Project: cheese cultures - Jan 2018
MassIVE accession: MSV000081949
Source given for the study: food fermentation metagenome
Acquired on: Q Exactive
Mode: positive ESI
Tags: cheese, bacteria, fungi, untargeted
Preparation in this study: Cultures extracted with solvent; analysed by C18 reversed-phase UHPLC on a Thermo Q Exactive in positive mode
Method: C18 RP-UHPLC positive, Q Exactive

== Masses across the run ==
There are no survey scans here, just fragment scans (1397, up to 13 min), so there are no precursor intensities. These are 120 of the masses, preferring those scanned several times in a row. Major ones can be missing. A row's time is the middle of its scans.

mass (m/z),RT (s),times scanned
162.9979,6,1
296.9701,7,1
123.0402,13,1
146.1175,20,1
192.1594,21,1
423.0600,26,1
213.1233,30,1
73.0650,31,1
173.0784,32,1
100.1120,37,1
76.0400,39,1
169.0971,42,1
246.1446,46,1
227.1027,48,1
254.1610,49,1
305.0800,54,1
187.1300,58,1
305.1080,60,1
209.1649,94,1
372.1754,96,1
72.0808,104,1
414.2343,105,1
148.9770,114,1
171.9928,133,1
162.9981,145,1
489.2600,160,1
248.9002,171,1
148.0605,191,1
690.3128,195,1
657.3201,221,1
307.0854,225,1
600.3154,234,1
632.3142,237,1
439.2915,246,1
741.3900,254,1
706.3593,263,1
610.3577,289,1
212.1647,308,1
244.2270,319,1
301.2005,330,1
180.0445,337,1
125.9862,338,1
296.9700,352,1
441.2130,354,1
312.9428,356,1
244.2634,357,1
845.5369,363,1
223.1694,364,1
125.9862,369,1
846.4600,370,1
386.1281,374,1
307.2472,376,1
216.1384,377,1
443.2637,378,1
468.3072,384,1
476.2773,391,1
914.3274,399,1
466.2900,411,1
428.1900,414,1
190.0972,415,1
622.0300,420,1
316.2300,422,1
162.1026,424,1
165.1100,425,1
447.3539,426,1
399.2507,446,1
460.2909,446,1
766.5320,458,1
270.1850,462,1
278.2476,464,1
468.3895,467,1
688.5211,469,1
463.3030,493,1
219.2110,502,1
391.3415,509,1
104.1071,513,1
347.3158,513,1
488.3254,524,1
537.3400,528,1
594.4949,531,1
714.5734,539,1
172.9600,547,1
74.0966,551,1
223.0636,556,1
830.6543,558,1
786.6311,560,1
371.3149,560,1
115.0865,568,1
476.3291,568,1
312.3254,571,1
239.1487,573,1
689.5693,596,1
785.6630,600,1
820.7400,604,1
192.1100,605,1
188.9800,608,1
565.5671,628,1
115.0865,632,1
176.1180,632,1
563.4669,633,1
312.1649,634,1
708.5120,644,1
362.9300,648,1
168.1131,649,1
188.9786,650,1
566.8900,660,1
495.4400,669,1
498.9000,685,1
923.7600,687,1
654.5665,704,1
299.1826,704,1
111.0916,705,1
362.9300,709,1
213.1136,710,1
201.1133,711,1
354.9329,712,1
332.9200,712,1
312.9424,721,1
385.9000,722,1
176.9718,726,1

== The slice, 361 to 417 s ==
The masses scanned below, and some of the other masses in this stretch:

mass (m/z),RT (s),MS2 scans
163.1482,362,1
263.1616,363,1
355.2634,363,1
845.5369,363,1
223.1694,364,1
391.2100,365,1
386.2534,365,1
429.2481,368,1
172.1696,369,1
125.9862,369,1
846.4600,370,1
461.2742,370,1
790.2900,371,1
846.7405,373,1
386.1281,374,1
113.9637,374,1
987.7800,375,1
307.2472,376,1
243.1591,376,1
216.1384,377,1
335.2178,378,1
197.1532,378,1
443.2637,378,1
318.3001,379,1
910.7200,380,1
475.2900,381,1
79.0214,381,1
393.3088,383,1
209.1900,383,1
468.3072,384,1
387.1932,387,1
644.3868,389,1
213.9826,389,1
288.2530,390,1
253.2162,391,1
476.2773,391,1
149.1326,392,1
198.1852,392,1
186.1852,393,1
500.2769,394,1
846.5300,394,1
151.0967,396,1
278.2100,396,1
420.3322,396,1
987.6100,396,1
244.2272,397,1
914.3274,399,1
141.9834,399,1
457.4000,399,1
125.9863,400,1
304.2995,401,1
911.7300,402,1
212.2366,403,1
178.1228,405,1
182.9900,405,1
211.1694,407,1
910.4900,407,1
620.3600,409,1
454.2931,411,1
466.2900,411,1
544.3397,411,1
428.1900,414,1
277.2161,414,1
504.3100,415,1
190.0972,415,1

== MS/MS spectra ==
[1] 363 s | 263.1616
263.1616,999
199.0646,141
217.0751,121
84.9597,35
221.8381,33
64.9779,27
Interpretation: Tentative composition C14H24NaO3+. Another ion of the same compound would help confirm this.

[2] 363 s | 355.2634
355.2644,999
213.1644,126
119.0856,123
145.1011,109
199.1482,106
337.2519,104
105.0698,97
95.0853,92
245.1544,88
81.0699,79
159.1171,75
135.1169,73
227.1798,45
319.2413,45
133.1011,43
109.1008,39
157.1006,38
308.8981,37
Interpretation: Composition C24H35O2+; not identified further. Likely class: Steroids and steroid derivatives.
Peak formulas, by exact mass:
81.0699: C6H9+
95.0853: C7H11+
105.0698: C8H9+
109.1008: C8H13+
119.0856: C9H11+
133.1011: C10H13+
135.1169: C10H15+
145.1011: C11H13+
157.1006: C12H13+ loss of C12H22O2
159.1171: C12H15+ loss of C12H20O2
199.1482: C15H19+ loss of C9H16O2
213.1644: C16H21+ loss of C8H14O2
227.1798: C17H23+ loss of C7H12O2
245.1544: C16H21O2+ loss of C8H14
319.2413: C24H31+ loss of 2 H2O
337.2519: C24H33O+ loss of H2O
355.2644: C24H35O2+ precursor

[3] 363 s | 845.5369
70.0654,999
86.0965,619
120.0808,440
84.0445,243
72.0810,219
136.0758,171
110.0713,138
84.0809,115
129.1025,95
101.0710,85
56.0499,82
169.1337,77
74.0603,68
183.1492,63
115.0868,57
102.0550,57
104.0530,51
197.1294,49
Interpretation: Small ions: 169.1337 C9H17N2O+, 136.0758 C8H10NO+, 129.1025 C6H13N2O+, 120.0808 C8H10N+, 115.0868 C5H11N2O+, 110.0713 C5H8N3+, 102.0550 C4H8NO2+, 101.0710 C4H9N2O+, 86.0965 C5H12N+, 84.0809 C5H10N+, 84.0445 C4H6NO+, 74.0603 C3H8NO+, 72.0810 C4H10N+, 70.0654 C4H8N+, 56.0499 C3H6N+. Possible markers: 136.0758 (tyrosine immonium), 120.0808 (phenylalanine immonium), 86.0965 (leucine or isoleucine immonium).

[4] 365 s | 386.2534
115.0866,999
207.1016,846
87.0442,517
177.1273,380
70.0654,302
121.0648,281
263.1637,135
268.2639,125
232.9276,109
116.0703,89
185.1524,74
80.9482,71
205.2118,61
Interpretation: Composition C20H36NO6+; not identified further. Likely class: Benzene and substituted derivatives.
Peak formulas, by exact mass:
87.0442: C4H7O2+
121.0648: C8H9O+
177.1273: C12H17O+
207.1016: C12H15O3+
268.2639: C17H34NO+ loss of C3H2O5

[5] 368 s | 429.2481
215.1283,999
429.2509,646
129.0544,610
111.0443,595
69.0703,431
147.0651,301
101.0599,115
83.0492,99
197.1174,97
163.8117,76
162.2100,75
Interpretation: Composition C22H37O8+; not identified further.
Peak formulas, by exact mass:
69.0703: C5H9+
83.0492: C5H7O+
101.0599: C5H9O2+
111.0443: C6H7O2+
129.0544: C6H9O3+
147.0651: C6H11O4+
197.1174: C11H17O3+
215.1283: C11H19O4+
429.2509: C22H37O8+ precursor

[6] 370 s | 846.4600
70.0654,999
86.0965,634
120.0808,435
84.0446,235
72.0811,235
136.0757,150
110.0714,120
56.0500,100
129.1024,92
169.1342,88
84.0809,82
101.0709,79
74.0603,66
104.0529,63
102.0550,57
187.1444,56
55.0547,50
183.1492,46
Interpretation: Small ions: 169.1342 C9H17N2O+, 136.0757 C8H10NO+, 129.1024 C6H13N2O+, 120.0808 C8H10N+, 110.0714 C5H8N3+, 102.0550 C4H8NO2+, 101.0709 C4H9N2O+, 86.0965 C5H12N+, 84.0809 C5H10N+, 84.0446 C4H6NO+, 74.0603 C3H8NO+, 72.0811 C4H10N+, 70.0654 C4H8N+, 56.0500 C3H6N+, 55.0547 C4H7+. Possible markers: 120.0808 (phenylalanine immonium), 86.0965 (leucine or isoleucine immonium), 84.0446 (glutamate or glutamine fragment).

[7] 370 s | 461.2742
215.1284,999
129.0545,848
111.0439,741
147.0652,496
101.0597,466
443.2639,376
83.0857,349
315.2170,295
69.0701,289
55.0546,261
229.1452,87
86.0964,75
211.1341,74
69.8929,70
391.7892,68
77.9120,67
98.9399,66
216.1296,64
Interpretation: C23H41O9+; most likely C23H40O9 as [M+H]+. No structure assigned.
Peak formulas, by exact mass:
55.0546: C4H7+
69.0701: C5H9+
83.0857: C6H11+
101.0597: C5H9O2+
111.0439: C6H7O2+
129.0545: C6H9O3+
147.0652: C6H11O4+
215.1284: C11H19O4+
315.2170: C17H31O5+ loss of C6H10O4
443.2639: C23H39O8+ loss of H2O

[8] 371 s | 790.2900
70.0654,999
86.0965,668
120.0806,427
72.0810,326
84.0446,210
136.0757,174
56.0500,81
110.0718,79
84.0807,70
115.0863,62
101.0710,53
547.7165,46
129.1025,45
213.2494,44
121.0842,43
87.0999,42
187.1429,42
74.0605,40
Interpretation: Small ions: 136.0757 C8H10NO+, 120.0806 C8H10N+, 115.0863 C5H11N2O+, 101.0710 C4H9N2O+, 86.0965 C5H12N+, 84.0807 C5H10N+, 84.0446 C4H6NO+, 72.0810 C4H10N+, 70.0654 C4H8N+, 56.0500 C3H6N+. Possible markers: 136.0757 (tyrosine immonium), 120.0806 (phenylalanine immonium), 86.0965 (leucine or isoleucine immonium).

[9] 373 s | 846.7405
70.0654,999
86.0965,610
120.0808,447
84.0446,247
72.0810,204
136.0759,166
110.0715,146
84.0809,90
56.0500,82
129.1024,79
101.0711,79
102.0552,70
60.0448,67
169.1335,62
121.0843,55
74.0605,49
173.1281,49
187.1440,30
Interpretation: Small ions: 169.1335 C9H17N2O+, 136.0759 C8H10NO+, 129.1024 C6H13N2O+, 120.0808 C8H10N+, 110.0715 C5H8N3+, 102.0552 C4H8NO2+, 101.0711 C4H9N2O+, 86.0965 C5H12N+, 84.0809 C5H10N+, 84.0446 C4H6NO+, 72.0810 C4H10N+, 70.0654 C4H8N+, 60.0448 C2H6NO+, 56.0500 C3H6N+. Possible markers: 136.0759 (tyrosine immonium), 120.0808 (phenylalanine immonium), 86.0965 (leucine or isoleucine immonium).

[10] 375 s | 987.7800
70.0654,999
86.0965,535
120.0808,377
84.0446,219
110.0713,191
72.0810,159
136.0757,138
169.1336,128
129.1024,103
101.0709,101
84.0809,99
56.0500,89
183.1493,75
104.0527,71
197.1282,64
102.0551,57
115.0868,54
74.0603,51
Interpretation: Small ions: 169.1336 C9H17N2O+, 136.0757 C8H10NO+, 129.1024 C6H13N2O+, 120.0808 C8H10N+, 115.0868 C5H11N2O+, 110.0713 C5H8N3+, 102.0551 C4H8NO2+, 101.0709 C4H9N2O+, 86.0965 C5H12N+, 84.0809 C5H10N+, 84.0446 C4H6NO+, 74.0603 C3H8NO+, 72.0810 C4H10N+, 70.0654 C4H8N+, 56.0500 C3H6N+. Possible markers: 120.0808 (phenylalanine immonium), 110.0713 (histidine immonium), 86.0965 (leucine or isoleucine immonium).

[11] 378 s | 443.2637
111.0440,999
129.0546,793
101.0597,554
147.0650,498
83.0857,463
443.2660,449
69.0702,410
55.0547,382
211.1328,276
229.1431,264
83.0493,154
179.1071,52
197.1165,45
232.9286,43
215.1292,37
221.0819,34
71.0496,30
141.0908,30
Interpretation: C23H39O8+; most likely C23H38O8 as [M+H]+. No structure assigned.
Candidates for C23H38O8 [M+H]+, with the chance of each:
CC1(C)COC(=O)CCCCC(=O)OCCCCCCOC(=O)CCCCC(=O)OC1, p=15%
CC1(C)CCOC(=O)CCCCC(=O)OCC(C)(C)COC(=O)CCCCC(=O)OC1 (in silico), p=11%
not listed, p=74%
Peak formulas, by exact mass:
55.0547: C4H7+
69.0702: C5H9+
83.0493: C5H7O+
83.0857: C6H11+
101.0597: C5H9O2+
111.0440: C6H7O2+
129.0546: C6H9O3+
147.0650: C6H11O4+
179.1071: C11H15O2+
197.1165: C11H17O3+
211.1328: C12H19O3+
229.1431: C12H21O4+
443.2660: C23H39O8+ precursor

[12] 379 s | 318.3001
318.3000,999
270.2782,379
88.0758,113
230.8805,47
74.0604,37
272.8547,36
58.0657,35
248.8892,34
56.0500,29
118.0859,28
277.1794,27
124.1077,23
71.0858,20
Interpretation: Composition C18H40NO3+; not identified further.
Candidates for C18H39NO3 [M+H]+, with the chance of each:
N,N-bis(2-hydroxyethyl)tetradecan-1-amine oxide, CCCCCCCCCCCCCC[N+]([O-])(CCO)CCO, p=26%
not listed, p=74%
Peak formulas, by exact mass:
56.0500: C3H6N+
58.0657: C3H8N+
71.0858: C5H11+
74.0604: C3H8NO+
88.0758: C4H10NO+
118.0859: C5H12NO2+
270.2782: C17H36NO+ loss of CH4O2
318.3000: C18H40NO3+ precursor

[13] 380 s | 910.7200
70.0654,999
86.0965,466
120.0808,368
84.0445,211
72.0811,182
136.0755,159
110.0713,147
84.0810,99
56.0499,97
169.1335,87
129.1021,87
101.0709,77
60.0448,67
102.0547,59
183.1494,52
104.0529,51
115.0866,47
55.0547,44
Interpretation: Small ions: 169.1335 C9H17N2O+, 136.0755 C8H10NO+, 129.1021 C6H13N2O+, 120.0808 C8H10N+, 110.0713 C5H8N3+, 102.0547 C4H8NO2+, 101.0709 C4H9N2O+, 86.0965 C5H12N+, 84.0810 C5H10N+, 84.0445 C4H6NO+, 72.0811 C4H10N+, 70.0654 C4H8N+, 60.0448 C2H6NO+, 56.0499 C3H6N+. Possible markers: 136.0755 (tyrosine immonium), 120.0808 (phenylalanine immonium), 86.0965 (leucine or isoleucine immonium).

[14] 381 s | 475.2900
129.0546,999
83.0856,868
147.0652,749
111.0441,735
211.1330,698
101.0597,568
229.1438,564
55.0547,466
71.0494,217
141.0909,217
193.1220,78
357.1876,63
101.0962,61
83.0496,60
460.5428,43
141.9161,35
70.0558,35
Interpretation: C24H43O9+; most likely C24H42O9 as [M+H]+. No structure assigned.
Candidates for C24H42O9 [M+H]+, with the chance of each:
O=C(O)CCCCC(=O)OCCCCCCOC(=O)CCCCC(=O)OCCCCCCO (in silico), p=12%
not listed, p=88%
Peak formulas, by exact mass:
55.0547: C4H7+
71.0494: C4H7O+
83.0496: C5H7O+
83.0856: C6H11+
101.0597: C5H9O2+
101.0962: C6H13O+
111.0441: C6H7O2+
129.0546: C6H9O3+
141.0909: C8H13O2+
147.0652: C6H11O4+
193.1220: C12H17O2+
211.1330: C12H19O3+
229.1438: C12H21O4+

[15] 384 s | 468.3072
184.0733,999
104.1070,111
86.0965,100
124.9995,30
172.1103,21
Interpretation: LPC 14:0, C22H46NO7P, [M+H]+; lysophosphatidylcholine by its class-specific fragments. Branching and the place of the chain on the backbone are not determined.
Peak formulas, by exact mass:
86.0965: C5H12N+
104.1070: C5H14NO+
184.0733: C5H15NO4P+

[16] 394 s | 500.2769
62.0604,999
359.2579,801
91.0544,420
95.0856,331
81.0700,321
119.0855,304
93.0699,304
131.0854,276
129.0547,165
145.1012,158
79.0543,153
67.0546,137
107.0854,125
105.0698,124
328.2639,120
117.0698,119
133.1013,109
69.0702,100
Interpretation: [M+H]+ of LPE 20:5, C25H42NO7P (rule-based lipid annotation).
Peak formulas, by exact mass:
62.0604: C2H8NO+
67.0546: C5H7+
69.0702: C5H9+
79.0543: C6H7+
81.0700: C6H9+
91.0544: C7H7+
93.0699: C7H9+
95.0856: C7H11+
105.0698: C8H9+
107.0854: C8H11+
117.0698: C9H9+
119.0855: C9H11+
129.0547: C6H9O3+
131.0854: C10H11+
133.1013: C10H13+
145.1012: C11H13+
328.2639: C22H34NO+ loss of C3H9O6P
359.2579: C23H35O3+ loss of C2H8NO4P

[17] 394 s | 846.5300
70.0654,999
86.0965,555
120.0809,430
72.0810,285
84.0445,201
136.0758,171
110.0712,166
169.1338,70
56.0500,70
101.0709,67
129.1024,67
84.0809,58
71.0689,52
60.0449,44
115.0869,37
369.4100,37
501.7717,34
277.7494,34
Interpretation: Small ions: 169.1338 C9H17N2O+, 136.0758 C8H10NO+, 129.1024 C6H13N2O+, 120.0809 C8H10N+, 110.0712 C5H8N3+, 101.0709 C4H9N2O+, 86.0965 C5H12N+, 84.0809 C5H10N+, 84.0445 C4H6NO+, 72.0810 C4H10N+, 70.0654 C4H8N+, 56.0500 C3H6N+. Possible markers: 136.0758 (tyrosine immonium), 120.0809 (phenylalanine immonium), 110.0712 (histidine immonium).

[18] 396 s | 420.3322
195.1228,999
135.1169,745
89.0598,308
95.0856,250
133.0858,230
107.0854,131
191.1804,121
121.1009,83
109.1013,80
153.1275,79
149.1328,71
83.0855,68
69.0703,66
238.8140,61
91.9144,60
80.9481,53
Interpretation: C22H46NO6+; most likely C22H42O6 as [M+NH4]+. No structure assigned.
Peak formulas, by exact mass:
69.0703: C5H9+
83.0855: C6H11+
95.0856: C7H11+
107.0854: C8H11+
109.1013: C8H13+
121.1009: C9H13+
135.1169: C10H15+
149.1328: C11H17+
153.1275: C10H17O+
191.1804: C14H23+
195.1228: C8H19O5+

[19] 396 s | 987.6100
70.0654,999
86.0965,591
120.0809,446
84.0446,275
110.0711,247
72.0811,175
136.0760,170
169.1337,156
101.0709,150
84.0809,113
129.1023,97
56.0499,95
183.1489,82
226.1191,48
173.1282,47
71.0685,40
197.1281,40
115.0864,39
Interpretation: Small ions: 169.1337 C9H17N2O+, 136.0760 C8H10NO+, 129.1023 C6H13N2O+, 120.0809 C8H10N+, 110.0711 C5H8N3+, 101.0709 C4H9N2O+, 86.0965 C5H12N+, 84.0809 C5H10N+, 84.0446 C4H6NO+, 72.0811 C4H10N+, 70.0654 C4H8N+, 56.0499 C3H6N+. Possible markers: 136.0760 (tyrosine immonium), 120.0809 (phenylalanine immonium), 110.0711 (histidine immonium).

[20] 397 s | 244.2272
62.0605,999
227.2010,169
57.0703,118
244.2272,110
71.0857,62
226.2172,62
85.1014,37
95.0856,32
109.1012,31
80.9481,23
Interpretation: C14H29NO2, seen as [M+H]+. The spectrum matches N-lauroylethanolamine, CCCCCCCCCCCC(=O)NCCO (MSI level 2). In shorthand, NAE 12:0. Branching and double-bond position are not determined by this spectrum. Compound class: Organic nitrogen compounds > Organonitrogen compounds.
Peak formulas, by exact mass:
57.0703: C4H9+ loss of C10H21NO2
62.0605: C2H8NO+ loss of C12H22O
71.0857: C5H11+ loss of C9H19NO2
95.0856: C7H11+
109.1012: C8H13+
226.2172: C14H28NO+ loss of H2O
227.2010: C14H27O2+ loss of NH3
244.2272: C14H30NO2+ precursor

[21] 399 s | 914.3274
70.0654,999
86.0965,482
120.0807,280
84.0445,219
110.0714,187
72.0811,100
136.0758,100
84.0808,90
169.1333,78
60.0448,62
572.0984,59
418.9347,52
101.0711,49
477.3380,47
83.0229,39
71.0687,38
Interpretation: Small ions: 169.1333 C9H17N2O+, 136.0758 C8H10NO+, 120.0807 C8H10N+, 110.0714 C5H8N3+, 86.0965 C5H12N+, 84.0808 C5H10N+, 84.0445 C4H6NO+, 72.0811 C4H10N+, 70.0654 C4H8N+, 60.0448 C2H6NO+. Possible markers: 120.0807 (phenylalanine immonium), 110.0714 (histidine immonium), 86.0965 (leucine or isoleucine immonium).

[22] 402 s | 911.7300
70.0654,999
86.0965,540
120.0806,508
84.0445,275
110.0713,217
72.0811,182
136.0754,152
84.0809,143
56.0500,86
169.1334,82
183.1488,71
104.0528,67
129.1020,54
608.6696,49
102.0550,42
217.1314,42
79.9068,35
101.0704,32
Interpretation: Small ions: 169.1334 C9H17N2O+, 136.0754 C8H10NO+, 129.1020 C6H13N2O+, 120.0806 C8H10N+, 110.0713 C5H8N3+, 86.0965 C5H12N+, 84.0809 C5H10N+, 84.0445 C4H6NO+, 72.0811 C4H10N+, 70.0654 C4H8N+, 56.0500 C3H6N+. Possible markers: 136.0754 (tyrosine immonium), 120.0806 (phenylalanine immonium), 110.0713 (histidine immonium).

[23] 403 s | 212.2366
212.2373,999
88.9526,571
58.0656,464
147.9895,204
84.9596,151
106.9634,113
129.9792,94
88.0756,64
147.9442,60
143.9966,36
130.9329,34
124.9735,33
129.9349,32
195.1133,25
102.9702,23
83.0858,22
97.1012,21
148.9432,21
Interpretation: Tentative composition C14H30N+.

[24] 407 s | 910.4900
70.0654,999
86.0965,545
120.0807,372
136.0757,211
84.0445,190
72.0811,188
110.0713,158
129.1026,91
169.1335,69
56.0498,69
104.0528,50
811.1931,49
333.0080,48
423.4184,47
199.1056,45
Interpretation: Small ions: 169.1335 C9H17N2O+, 136.0757 C8H10NO+, 129.1026 C6H13N2O+, 120.0807 C8H10N+, 110.0713 C5H8N3+, 86.0965 C5H12N+, 84.0445 C4H6NO+, 72.0811 C4H10N+, 70.0654 C4H8N+, 56.0498 C3H6N+. Possible markers: 136.0757 (tyrosine immonium), 120.0807 (phenylalanine immonium), 110.0713 (histidine immonium).

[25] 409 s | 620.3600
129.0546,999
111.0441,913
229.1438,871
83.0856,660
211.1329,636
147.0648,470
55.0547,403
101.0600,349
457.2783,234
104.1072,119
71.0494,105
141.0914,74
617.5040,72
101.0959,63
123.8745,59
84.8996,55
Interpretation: Candidate ion formulas, none certain: C37H50NO7+ 0.12. Small ions: 141.0914 C8H13O2+, 129.0546 C6H9O3+, 111.0441 C6H7O2+, 104.1072 C5H14NO+, 101.0959 C6H13O+, 101.0600 C5H9O2+, 83.0856 C6H11+, 71.0494 C4H7O+, 55.0547 C4H7+.

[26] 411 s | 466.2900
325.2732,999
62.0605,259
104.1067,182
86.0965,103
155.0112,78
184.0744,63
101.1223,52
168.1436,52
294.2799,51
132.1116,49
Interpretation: Composition C22H45NO7P+; not identified further. Likely class: Glycerophospholipids.
Peak formulas, by exact mass:
62.0605: C2H8NO+
86.0965: C5H12N+
104.1067: C5H14NO+
155.0112: C3H8O5P+
294.2799: C19H36NO+ loss of C3H9O6P
325.2732: C20H37O3+ loss of C2H8NO4P

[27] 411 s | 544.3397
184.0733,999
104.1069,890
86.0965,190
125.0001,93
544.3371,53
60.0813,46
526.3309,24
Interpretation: Fragments are those of a lysophosphatidylcholine. Mass fits LPC 20:4, C28H50NO7P, as [M+H]+. The chain is known only by its carbons and double bonds.
Peak formulas, by exact mass:
60.0813: C3H10N+
86.0965: C5H12N+
104.1069: C5H14NO+
125.0001: C2H6O4P+
184.0733: C5H15NO4P+
544.3371: C28H51NO7P+ precursor

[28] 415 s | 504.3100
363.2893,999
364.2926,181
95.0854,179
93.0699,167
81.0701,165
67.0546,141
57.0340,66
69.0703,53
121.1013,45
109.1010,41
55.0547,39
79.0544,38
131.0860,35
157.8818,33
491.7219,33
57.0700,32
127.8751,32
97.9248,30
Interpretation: Lipid: LPE 20:3 (C25H46NO7P, [M+H]+).
Peak formulas, by exact mass:
57.0340: C3H5O+
67.0546: C5H7+
69.0703: C5H9+
81.0701: C6H9+
93.0699: C7H9+
95.0854: C7H11+
109.1010: C8H13+
121.1013: C9H13+
363.2893: C23H39O3+ loss of C2H8NO4P

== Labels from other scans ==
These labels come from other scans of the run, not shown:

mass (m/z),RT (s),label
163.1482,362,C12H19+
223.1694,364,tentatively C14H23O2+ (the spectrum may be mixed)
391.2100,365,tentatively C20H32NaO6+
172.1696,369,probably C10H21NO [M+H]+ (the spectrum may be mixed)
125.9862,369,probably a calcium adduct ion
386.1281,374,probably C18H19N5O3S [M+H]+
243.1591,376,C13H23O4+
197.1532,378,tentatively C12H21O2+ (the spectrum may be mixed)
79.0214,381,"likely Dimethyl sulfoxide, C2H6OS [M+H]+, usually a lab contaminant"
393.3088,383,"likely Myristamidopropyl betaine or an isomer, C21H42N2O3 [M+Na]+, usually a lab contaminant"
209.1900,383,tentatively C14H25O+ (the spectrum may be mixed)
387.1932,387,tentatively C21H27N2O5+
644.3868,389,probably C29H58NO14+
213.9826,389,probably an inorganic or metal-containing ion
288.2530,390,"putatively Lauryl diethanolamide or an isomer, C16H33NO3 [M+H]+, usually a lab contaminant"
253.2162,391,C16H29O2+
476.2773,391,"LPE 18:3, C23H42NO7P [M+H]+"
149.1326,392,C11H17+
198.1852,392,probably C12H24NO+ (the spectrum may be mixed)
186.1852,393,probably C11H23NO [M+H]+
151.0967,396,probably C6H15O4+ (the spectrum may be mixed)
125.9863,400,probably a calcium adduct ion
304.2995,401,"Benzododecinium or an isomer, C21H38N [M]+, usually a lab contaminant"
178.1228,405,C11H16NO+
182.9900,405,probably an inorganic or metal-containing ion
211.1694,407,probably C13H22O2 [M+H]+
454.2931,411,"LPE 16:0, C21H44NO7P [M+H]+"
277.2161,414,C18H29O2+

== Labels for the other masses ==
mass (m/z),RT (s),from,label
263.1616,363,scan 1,tentatively C14H24NaO3+
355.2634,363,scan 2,C24H35O2+
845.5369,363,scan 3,unknown
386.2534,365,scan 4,C20H36NO6+
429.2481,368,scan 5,C22H37O8+
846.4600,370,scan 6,unknown
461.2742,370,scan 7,probably C23H40O9 [M+H]+
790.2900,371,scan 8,unknown
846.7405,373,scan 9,unknown
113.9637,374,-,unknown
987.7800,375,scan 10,unknown
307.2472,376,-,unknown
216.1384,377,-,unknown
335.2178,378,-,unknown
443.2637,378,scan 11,probably C23H38O8 [M+H]+
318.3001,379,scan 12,C18H40NO3+
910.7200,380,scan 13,unknown
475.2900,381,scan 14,probably C24H42O9 [M+H]+
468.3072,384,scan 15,"LPC 14:0, C22H46NO7P [M+H]+"
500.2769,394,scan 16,"LPE 20:5, C25H42NO7P [M+H]+"
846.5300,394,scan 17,unknown
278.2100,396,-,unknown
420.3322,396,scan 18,probably C22H42O6 [M+NH4]+
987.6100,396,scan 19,unknown
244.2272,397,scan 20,"putatively N-lauroylethanolamine or an isomer, C14H29NO2 [M+H]+"
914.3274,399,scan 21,unknown
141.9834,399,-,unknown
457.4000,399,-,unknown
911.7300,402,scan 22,unknown
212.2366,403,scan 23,tentatively C14H30N+
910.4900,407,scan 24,unknown
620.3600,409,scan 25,unknown
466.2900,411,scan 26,C22H45NO7P+
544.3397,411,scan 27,"LPC 20:4, C28H50NO7P [M+H]+"
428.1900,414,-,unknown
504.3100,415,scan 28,"LPE 20:3, C25H46NO7P [M+H]+"
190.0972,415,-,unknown